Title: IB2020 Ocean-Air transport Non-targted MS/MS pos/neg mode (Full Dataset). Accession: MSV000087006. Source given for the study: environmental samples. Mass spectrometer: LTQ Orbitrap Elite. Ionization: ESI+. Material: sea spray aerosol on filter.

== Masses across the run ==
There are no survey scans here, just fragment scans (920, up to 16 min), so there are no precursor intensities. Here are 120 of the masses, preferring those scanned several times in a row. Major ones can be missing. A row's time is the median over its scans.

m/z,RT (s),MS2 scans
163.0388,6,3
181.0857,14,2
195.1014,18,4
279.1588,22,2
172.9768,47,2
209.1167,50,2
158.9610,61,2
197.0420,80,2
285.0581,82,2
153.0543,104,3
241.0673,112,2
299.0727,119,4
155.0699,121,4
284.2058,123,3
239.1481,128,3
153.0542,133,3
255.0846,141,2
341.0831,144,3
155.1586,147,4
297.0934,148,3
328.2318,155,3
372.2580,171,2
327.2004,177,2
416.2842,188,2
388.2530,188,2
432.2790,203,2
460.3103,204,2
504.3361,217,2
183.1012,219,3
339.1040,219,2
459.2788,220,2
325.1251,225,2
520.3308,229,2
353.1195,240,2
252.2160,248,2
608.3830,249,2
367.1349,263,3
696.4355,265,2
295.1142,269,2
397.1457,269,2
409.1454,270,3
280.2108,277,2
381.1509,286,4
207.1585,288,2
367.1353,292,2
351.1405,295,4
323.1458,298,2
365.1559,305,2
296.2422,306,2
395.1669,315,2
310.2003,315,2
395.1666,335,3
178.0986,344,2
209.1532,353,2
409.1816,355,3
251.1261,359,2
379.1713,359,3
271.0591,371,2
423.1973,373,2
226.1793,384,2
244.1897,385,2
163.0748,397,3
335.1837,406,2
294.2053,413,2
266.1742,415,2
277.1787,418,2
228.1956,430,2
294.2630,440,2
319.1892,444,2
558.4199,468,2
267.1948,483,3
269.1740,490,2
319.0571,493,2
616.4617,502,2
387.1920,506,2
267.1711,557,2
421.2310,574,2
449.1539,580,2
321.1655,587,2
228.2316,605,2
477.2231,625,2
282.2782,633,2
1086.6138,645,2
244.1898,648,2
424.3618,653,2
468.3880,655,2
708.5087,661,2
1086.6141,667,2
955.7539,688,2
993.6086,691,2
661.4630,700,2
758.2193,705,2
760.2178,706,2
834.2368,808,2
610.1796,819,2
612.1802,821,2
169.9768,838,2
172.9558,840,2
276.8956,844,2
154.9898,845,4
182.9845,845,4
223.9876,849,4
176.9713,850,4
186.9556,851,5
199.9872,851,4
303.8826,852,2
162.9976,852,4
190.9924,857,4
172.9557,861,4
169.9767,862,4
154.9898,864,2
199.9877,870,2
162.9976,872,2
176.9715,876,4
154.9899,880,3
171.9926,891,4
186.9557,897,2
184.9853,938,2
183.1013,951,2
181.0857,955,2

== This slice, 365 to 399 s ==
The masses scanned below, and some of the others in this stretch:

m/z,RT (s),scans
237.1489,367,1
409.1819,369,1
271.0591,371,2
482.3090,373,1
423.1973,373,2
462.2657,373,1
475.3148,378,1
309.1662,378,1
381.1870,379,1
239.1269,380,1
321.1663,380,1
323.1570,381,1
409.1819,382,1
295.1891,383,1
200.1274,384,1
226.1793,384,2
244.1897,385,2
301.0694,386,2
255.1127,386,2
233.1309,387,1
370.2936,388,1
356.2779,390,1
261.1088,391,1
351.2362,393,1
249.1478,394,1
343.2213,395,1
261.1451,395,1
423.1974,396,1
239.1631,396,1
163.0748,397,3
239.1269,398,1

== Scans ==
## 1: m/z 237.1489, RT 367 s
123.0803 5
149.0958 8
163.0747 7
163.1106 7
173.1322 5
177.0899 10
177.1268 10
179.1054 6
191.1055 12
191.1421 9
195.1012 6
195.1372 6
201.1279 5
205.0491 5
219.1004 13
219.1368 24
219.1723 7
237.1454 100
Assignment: Losses from the precursor: C2H2O to 195.1372, C3H6 to 195.1012, C2H4O2 to 177.1268, CH2O2 + H2O to 173.1322. Fragments with one fitting formula: 173.1322 C13H17+, 163.1106 C11H15O+, 149.0958 C10H13O+, 123.0803 C8H11O+. No formula scored well. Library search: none.

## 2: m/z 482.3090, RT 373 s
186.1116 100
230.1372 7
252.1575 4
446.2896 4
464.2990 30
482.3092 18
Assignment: Ion formula C26H44NO7+; adduct and structure open.
Assigned peaks:
- 186.1116: C9H16NO3+
- 230.1372: C11H20NO4+
- 464.2990: C26H42NO6+ (H2O lost)
- 482.3092: C26H44NO7+ precursor

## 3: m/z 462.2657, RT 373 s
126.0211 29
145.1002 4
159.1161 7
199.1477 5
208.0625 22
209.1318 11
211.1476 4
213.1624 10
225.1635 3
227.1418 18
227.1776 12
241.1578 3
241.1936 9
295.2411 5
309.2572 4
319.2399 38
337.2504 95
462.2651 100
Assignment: Ion formula probably C26H40NO4S+.
Assigned peaks:
- 126.0211: C2H8NO3S+
- 159.1161: C12H15+
- 199.1477: C15H19+
- 208.0625: C7H14NO4S+
- 209.1318: C16H17+
- 211.1476: C16H19+
- 213.1624: C16H21+
- 227.1418: C16H19O+
- 227.1776: C17H23+
- 241.1936: C18H25+
- 295.2411: C22H31+ (C4H9NO4S lost)
- 319.2399: C24H31+
- 337.2504: C24H33O+ (C2H7NO3S lost)
- 462.2651: C26H40NO4S+ precursor

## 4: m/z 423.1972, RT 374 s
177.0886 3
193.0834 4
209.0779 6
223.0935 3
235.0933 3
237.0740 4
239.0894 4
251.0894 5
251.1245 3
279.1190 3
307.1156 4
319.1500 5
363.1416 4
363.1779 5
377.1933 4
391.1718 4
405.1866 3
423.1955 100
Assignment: Ion formula probably C20H32NaO8+.
Assigned peaks:
- 177.0886: C9H14NaO2+
- 193.0834: C9H14NaO3+
- 209.0779: C9H14NaO4+
- 223.0935: C10H16NaO4+
- 235.0933: C11H16NaO4+ (C9H16O4 lost)
- 237.0740: C12H13O5+
- 239.0894: C12H15O5+ (C8H17NaO3 lost)
- 251.0894: C13H15O5+
- 251.1245: C12H20NaO4+ (C8H12O4 lost)
- 279.1190: C13H20NaO5+ (C7H12O3 lost)
- 319.1500: C16H24NaO5+ (C4H8O3 lost)
- 363.1779: C20H27O6+
- 391.1718: C19H28NaO7+ (CH4O lost)
- 405.1866: C20H30NaO7+ (H2O lost)
- 423.1955: C20H32NaO8+ precursor

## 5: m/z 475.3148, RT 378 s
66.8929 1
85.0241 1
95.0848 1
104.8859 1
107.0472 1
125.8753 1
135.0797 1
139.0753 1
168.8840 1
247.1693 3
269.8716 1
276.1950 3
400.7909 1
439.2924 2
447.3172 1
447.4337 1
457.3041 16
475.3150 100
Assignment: Ion formula C27H43N2O5+; adduct and structure open.
Structure candidates for C27H42N2O5 [M+H]+, most likely first:
- CC(N)C(=O)N(C)C1CCC2(C)C(CCC3C2CC(O)C2(C)C(C4=CC(=O)OC4)CCC32O)C1 (0.07)
- COc1ccc(CCNC(=O)C(C)C2CCC3(C)CCC(NC(C)=O)C(C)C3C2O)cc1OC (0.05)
- CC1CCC2N(C1)CC1C3CC4C(CC(=NO)C5CC(O)CCC54C)C3CCC1C2(O)C(=O)O (in silico) (0.03)
- none of these (0.85)
Assigned peaks:
- 95.0848: C7H11+
- 135.0797: C9H11O+
- 139.0753: C8H11O2+
- 276.1950: C17H26NO2+ (C10H17NO3 lost)
- 439.2924: C27H39N2O3+ (2 H2O lost)
- 457.3041: C27H41N2O4+ (H2O lost)
- 475.3150: C27H43N2O5+ precursor

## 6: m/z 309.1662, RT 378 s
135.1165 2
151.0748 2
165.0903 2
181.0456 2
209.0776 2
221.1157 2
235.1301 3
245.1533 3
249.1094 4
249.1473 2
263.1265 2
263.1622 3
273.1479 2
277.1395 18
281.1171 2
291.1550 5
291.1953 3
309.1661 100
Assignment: Ion formula probably C15H26NaO5+.
Assigned peaks:
- 135.1165: C10H15+ (C5H11NaO5 lost)
- 151.0748: C9H11O2+
- 165.0903: C10H13O2+
- 181.0456: C7H10NaO4+ (C8H16O lost)
- 209.0776: C9H14NaO4+ (C6H12O lost)
- 221.1157: C13H17O3+
- 235.1301: C12H20NaO3+ (C3H6O2 lost)
- 249.1094: C12H18NaO4+ (C3H8O lost)
- 249.1473: C15H21O3+
- 277.1395: C14H22NaO4+ (CH4O lost)
- 291.1550: C15H24NaO4+ (H2O lost)
- 309.1661: C15H26NaO5+ precursor

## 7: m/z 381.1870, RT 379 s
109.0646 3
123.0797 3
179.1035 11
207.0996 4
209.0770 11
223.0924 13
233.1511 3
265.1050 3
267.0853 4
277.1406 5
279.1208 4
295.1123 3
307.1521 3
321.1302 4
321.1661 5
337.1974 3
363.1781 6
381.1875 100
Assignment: C18H30NaO7+; most likely C18H30O7 as [M+Na]+. No structure assigned.
Assigned peaks:
- 109.0646: C7H9O+
- 123.0797: C8H11O+
- 179.1035: C9H16NaO2+
- 207.0996: C12H15O3+
- 209.0770: C9H14NaO4+ (C9H16O3 lost)
- 223.0924: C10H16NaO4+ (C8H14O3 lost)
- 277.1406: C14H22NaO4+ (C4H8O3 lost)
- 279.1208: C15H19O5+
- 307.1521: C17H23O5+
- 321.1302: C15H22NaO6+ (C3H8O lost)
- 321.1661: C16H26NaO5+ (C2H4O2 lost)
- 337.1974: C17H30NaO5+ (CO2 lost)
- 381.1875: C18H30NaO7+ precursor

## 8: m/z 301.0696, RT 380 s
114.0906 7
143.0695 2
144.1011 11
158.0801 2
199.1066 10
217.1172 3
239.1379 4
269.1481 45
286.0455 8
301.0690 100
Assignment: Ion formula probably C16H13O6+.

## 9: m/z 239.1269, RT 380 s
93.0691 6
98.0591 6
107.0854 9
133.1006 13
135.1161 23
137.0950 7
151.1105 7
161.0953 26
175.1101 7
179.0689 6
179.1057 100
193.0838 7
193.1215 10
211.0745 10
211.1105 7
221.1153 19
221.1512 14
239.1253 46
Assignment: C13H19O4+; most likely C13H18O4 as [M+H]+. No structure assigned.
Assigned peaks:
- 93.0691: C7H9+ (C6H10O4 lost)
- 107.0854: C8H11+ (C5H8O4 lost)
- 133.1006: C10H13+ (C3H6O4 lost)
- 135.1161: C10H15+ (C3H4O4 lost)
- 137.0950: C9H13O+ (C4H6O3 lost)
- 151.1105: C10H15O+ (C3H4O3 lost)
- 161.0953: C11H13O+ (C2H6O3 lost)
- 175.1101: C12H15O+ (CH2O2 + H2O lost)
- 179.0689: C10H11O3+ (C3H8O lost)
- 179.1057: C11H15O2+ (C2H4O2 lost)
- 193.1215: C12H17O2+ (CH2O2 lost)
- 221.1153: C13H17O3+ (H2O lost)
- 239.1253: C13H19O4+ precursor

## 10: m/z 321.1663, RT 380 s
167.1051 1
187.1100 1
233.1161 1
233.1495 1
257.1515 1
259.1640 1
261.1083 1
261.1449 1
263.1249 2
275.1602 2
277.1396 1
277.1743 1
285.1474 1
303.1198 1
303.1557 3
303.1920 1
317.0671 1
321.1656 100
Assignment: Ion formula C16H26NaO5+; adduct and structure open.
Assigned peaks:
- 167.1051: C10H15O2+ (C6H11NaO3 lost)
- 187.1100: C13H15O+
- 233.1161: C14H17O3+
- 233.1495: C13H22NaO2+ (C3H4O3 lost)
- 261.1083: C13H18NaO4+ (C3H8O lost)
- 261.1449: C14H22NaO3+ (C2H4O2 lost)
- 263.1249: C13H20NaO4+ (C3H6O lost)
- 275.1602: C15H24NaO3+ (CH2O2 lost)
- 277.1396: C14H22NaO4+ (C2H4O lost)
- 303.1557: C16H24NaO4+ (H2O lost)
- 321.1656: C16H26NaO5+ precursor

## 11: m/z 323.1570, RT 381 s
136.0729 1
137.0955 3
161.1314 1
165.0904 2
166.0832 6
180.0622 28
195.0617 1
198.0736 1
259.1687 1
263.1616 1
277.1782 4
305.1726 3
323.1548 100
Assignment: Ion formula probably C14H24N2NaO5+. A better scan would help confirm this.
Assigned peaks:
- 137.0955: C9H13O+ (C5H11N2NaO4 lost)
- 161.1314: C12H17+ (C2H7N2NaO5 lost)
- 165.0904: C10H13O2+ (C4H11N2NaO3 lost)
- 166.0832: C7H13NNaO2+ (C7H11NO3 lost)
- 180.0622: C7H11NNaO3+ (C7H13NO2 lost)
- 198.0736: C7H13NNaO4+ (C7H11NO lost)
- 323.1548: C14H24N2NaO5+ precursor

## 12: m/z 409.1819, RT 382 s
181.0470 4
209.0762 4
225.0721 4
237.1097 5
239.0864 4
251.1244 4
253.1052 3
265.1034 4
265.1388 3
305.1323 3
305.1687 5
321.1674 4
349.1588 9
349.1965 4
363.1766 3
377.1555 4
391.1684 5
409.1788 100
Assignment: Losses from the precursor: CH4O to 377.1555, CH2O2 to 363.1766. No formula scored well. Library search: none.

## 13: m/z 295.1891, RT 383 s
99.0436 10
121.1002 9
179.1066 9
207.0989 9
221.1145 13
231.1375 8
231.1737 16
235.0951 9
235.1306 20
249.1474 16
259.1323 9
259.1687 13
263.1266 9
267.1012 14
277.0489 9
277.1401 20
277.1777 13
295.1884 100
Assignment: Ion formula C17H27O4+; adduct and structure open.

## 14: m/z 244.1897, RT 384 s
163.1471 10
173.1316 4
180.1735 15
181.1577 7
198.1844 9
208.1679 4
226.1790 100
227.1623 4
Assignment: C13H26NO3+; most likely C13H25NO3 as [M+H]+. No structure assigned.
Structure candidates for C13H25NO3 [M+H]+, most likely first:
- 13-amino-13-oxotridecanoic acid, NC(=O)CCCCCCCCCCCC(=O)O (in silico) (0.21)
- none of these (0.79)
Assigned peaks:
- 163.1471: C12H19+
- 180.1735: C12H22N+ (CH2O2 + H2O lost)
- 181.1577: C12H21O+ (CH5NO2 lost)
- 198.1844: C12H24NO+ (CH2O2 lost)
- 208.1679: C13H22NO+ (2 H2O lost)
- 226.1790: C13H24NO2+ (H2O lost)

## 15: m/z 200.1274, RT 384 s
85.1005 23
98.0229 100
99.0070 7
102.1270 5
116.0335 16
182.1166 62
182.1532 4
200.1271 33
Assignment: C10H18NO3+; most likely C10H17NO3 as [M+H]+. No structure assigned.
Structure candidates for C10H17NO3 [M+H]+, most likely first:
- 4-(hexylamino)-4-oxobut-2-enoic acid, CCCCCCNC(=O)C=CC(=O)O (0.13)
- 4-(2-ethylbutylamino)-4-oxobut-2-enoic acid, CCC(CC)CNC(=O)C=CC(=O)O (0.03)
- none of these (0.84)
Assigned peaks:
- 85.1005: C6H13+ (C4H5NO3 lost)
- 98.0229: C4H4NO2+ (C6H14O lost)
- 99.0070: C4H3O3+ (C6H15N lost)
- 102.1270: C6H16N+ (C4H2O3 lost)
- 116.0335: C4H6NO3+ (C6H12 lost)
- 182.1166: C10H16NO2+ (H2O lost)
- 200.1271: C10H18NO3+ precursor

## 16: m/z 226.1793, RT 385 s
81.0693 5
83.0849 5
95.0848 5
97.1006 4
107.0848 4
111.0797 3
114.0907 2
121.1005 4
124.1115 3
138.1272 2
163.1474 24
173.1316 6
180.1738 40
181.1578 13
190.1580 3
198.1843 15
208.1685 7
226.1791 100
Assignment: Comes out with scan 14, and the two masses fit one molecule, C13H25NO3, as [M+H]+ there and [M+H-H2O]+ here. That would make the ion C13H24NO2+.
Assigned peaks:
- 81.0693: C6H9+ (C7H15NO2 lost)
- 83.0849: C6H11+ (C7H13NO2 lost)
- 95.0848: C7H11+ (C6H13NO2 lost)
- 97.1006: C7H13+ (C6H11NO2 lost)
- 107.0848: C8H11+ (C5H13NO2 lost)
- 111.0797: C7H11O+ (C6H13NO lost)
- 114.0907: C6H12NO+ (C7H12O lost)
- 121.1005: C9H13+ (C4H11NO2 lost)
- 124.1115: C8H14N+ (C5H10O2 lost)
- 138.1272: C9H16N+ (C4H8O2 lost)
- 163.1474: C12H19+ (CH5NO2 lost)
- 173.1316: C13H17+ (2 H2O + NH3 lost)
- 180.1738: C12H22N+ (CH2O2 lost)
- 181.1578: C12H21O+ (CH3NO lost)
- 190.1580: C13H20N+ (2 H2O lost)
- 198.1843: C12H24NO+ (CO lost)
- 208.1685: C13H22NO+ (H2O lost)
- 226.1791: C13H24NO2+ precursor

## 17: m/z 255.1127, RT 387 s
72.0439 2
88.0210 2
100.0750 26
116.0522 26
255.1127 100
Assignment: Tentatively diethylcarbamothioyl N,N-diethylcarbamate, CCN(CC)C(=O)OC(=S)N(CC)CC (C10H20N2O2S, [M+Na]+).
Assigned peaks:
- 72.0439: C3H6NO+ (C7H14NNaOS lost)
- 88.0210: C3H6NS+ (C7H14NNaO2 lost)
- 100.0750: C5H10NO+ (C5H10NNaOS lost)
- 116.0522: C5H10NS+ (C5H10NNaO2 lost)
- 255.1127: C10H20N2NaO2S+ precursor

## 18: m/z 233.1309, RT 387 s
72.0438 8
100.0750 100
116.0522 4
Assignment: Elutes with scan 17, and the two masses fit one molecule, C10H20N2O2S, as [M+Na]+ there and [M+H]+ here. Without that clue: Ion formula probably C18H17+. Possibly formed in the source. Some main peaks are unassigned, so the spectrum may be mixed.

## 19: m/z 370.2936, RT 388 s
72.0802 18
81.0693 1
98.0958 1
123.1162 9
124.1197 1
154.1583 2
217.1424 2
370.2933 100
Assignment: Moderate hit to Methyl 1,2,2,6,6-pentamethyl-4-piperidinyl sebacate, COC(=O)CCCCCCCCC(=O)OC1CC(C)(C)N(C)C(C)(C)C1; C21H39NO4 as [M+H]+. The formula is firmer than the structure.
Assigned peaks:
- 72.0802: C4H10N+
- 81.0693: C6H9+
- 98.0958: C6H12N+
- 123.1162: C9H15+
- 154.1583: C10H20N+
- 370.2933: C21H40NO4+ precursor

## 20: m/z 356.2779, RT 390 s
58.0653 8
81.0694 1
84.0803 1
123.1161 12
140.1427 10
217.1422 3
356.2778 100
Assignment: Ion formula C20H38NO4+; adduct and structure open.
Assigned peaks:
- 58.0653: C3H8N+
- 81.0694: C6H9+
- 84.0803: C5H10N+
- 123.1161: C9H15+
- 140.1427: C9H18N+
- 217.1422: C11H21O4+ (C9H17N lost)
- 356.2778: C20H38NO4+ precursor

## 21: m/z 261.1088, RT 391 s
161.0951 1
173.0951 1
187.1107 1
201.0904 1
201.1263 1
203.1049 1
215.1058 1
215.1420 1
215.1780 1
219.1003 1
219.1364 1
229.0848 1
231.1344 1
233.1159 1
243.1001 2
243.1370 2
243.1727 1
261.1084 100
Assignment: Ion formula probably C13H18NaO4+. A better scan would help confirm this.

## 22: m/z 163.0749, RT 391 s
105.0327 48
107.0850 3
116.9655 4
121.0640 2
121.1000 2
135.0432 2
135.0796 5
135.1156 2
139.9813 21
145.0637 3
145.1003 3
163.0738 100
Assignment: Ion formula C10H11O2+; adduct and structure open.
Structure candidates for C10H10O2 [M+H]+, most likely first:
- Allyl benzoate, C=CCOC(=O)c1ccccc1 (0.48)
- Benzoylacetone, CC(=O)CC(=O)c1ccccc1 (0.17)
- none of these (0.35)
Assigned peaks:
- 105.0327: C7H5O+ (C3H6O lost)
- 107.0850: C8H11+ (C2O2 lost)
- 135.0796: C9H11O+ (CO lost)
- 145.0637: C10H9O+ (H2O lost)
- 163.0738: C10H11O2+ precursor

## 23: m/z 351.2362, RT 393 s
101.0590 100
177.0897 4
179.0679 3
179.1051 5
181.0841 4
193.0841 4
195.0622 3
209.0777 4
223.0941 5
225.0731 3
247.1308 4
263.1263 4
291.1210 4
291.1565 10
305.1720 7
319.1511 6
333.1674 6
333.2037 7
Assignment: C17H35O7+; most likely C17H34O7 as [M+H]+. No structure assigned. A better scan would help confirm this.
Assigned peaks:
- 101.0590: C5H9O2+
- 179.1051: C11H15O2+
- 193.0841: C11H13O3+

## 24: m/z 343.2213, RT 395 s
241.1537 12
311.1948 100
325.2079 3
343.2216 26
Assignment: Ion formula probably C17H31N2O5+.
Assigned peaks:
- 241.1537: C12H21N2O3+ (C5H10O2 lost)
- 311.1948: C16H27N2O4+ (CH4O lost)
- 343.2216: C17H31N2O5+ precursor

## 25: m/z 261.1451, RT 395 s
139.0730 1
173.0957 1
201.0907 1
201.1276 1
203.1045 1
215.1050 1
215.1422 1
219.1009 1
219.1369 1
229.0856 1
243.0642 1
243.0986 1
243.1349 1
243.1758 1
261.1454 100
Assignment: Ion formula probably C14H22NaO3+.

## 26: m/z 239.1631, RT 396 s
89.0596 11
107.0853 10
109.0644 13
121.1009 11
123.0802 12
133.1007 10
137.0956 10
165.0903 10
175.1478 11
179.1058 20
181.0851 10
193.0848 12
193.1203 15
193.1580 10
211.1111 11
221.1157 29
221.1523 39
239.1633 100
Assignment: C14H23O3+; most likely C14H22O3 as [M+H]+. No structure assigned.
Assigned peaks:
- 107.0853: C8H11+ (C6H12O3 lost)
- 109.0644: C7H9O+ (C7H14O2 lost)
- 121.1009: C9H13+ (C5H10O3 lost)
- 123.0802: C8H11O+ (C6H12O2 lost)
- 133.1007: C10H13+ (C4H10O3 lost)
- 137.0956: C9H13O+ (C5H10O2 lost)
- 165.0903: C10H13O2+ (C4H10O lost)
- 175.1478: C13H19+ (CH2O2 + H2O lost)
- 179.1058: C11H15O2+ (C3H8O lost)
- 181.0851: C10H13O3+ (C4H10 lost)
- 193.1580: C13H21O+ (CH2O2 lost)
- 221.1523: C14H21O2+ (H2O lost)
- 239.1633: C14H23O3+ precursor

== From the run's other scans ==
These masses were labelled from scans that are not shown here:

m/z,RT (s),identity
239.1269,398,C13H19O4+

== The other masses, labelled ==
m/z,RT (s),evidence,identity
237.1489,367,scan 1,not assigned
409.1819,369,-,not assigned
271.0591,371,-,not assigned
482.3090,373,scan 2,C26H44NO7+
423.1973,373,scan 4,tentatively C20H32NaO8+
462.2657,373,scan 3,tentatively C26H40NO4S+
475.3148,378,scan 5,C27H43N2O5+
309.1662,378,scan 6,tentatively C15H26NaO5+
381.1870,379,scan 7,probably C18H30O7 [M+Na]+
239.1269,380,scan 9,probably C13H18O4 [M+H]+
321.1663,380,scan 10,C16H26NaO5+
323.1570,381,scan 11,tentatively C14H24N2NaO5+
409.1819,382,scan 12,not assigned
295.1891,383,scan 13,probably C17H27O4+
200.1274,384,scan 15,probably C10H17NO3 [M+H]+
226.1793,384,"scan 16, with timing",probably [M+H-H2O]+ of the molecule that gives 244.1897 (C13H25NO3)
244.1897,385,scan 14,probably C13H25NO3 [M+H]+
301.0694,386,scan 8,tentatively C16H13O6+
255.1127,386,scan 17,"tentatively diethylcarbamothioyl N,N-diethylcarbamate, C10H20N2O2S [M+Na]+"
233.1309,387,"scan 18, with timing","tentatively C18H17+ (the spectrum may be mixed), though it may just be [M+H]+ of the molecule that gives 255.1127 (tentatively diethylcarbamothioyl N,N-diethylcarbamate)"
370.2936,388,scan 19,"tentatively Methyl 1,2,2,6,6-pentamethyl-4-piperidinyl sebacate or an isomer, C21H39NO4 [M+H]+, usually a lab contaminant"
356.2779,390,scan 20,C20H38NO4+
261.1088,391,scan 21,tentatively C13H18NaO4+
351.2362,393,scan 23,probably C17H34O7 [M+H]+
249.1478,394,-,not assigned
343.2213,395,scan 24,tentatively C17H31N2O5+
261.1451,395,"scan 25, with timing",probably [M+Na]+ of the molecule that gives 239.1631 (C14H22O3)
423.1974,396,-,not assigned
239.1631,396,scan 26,probably C14H22O3 [M+H]+
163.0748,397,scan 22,C10H11O2+

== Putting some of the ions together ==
- At 385 s, 2 masses probably come from one molecule, C13H25NO3: 244.1897 [M+H]+ and 226.1793 [M+H-H2O]+.
- At 396 s, 2 masses probably come from one molecule, C14H22O3: 239.1631 [M+H]+ and 261.1451 [M+Na]+.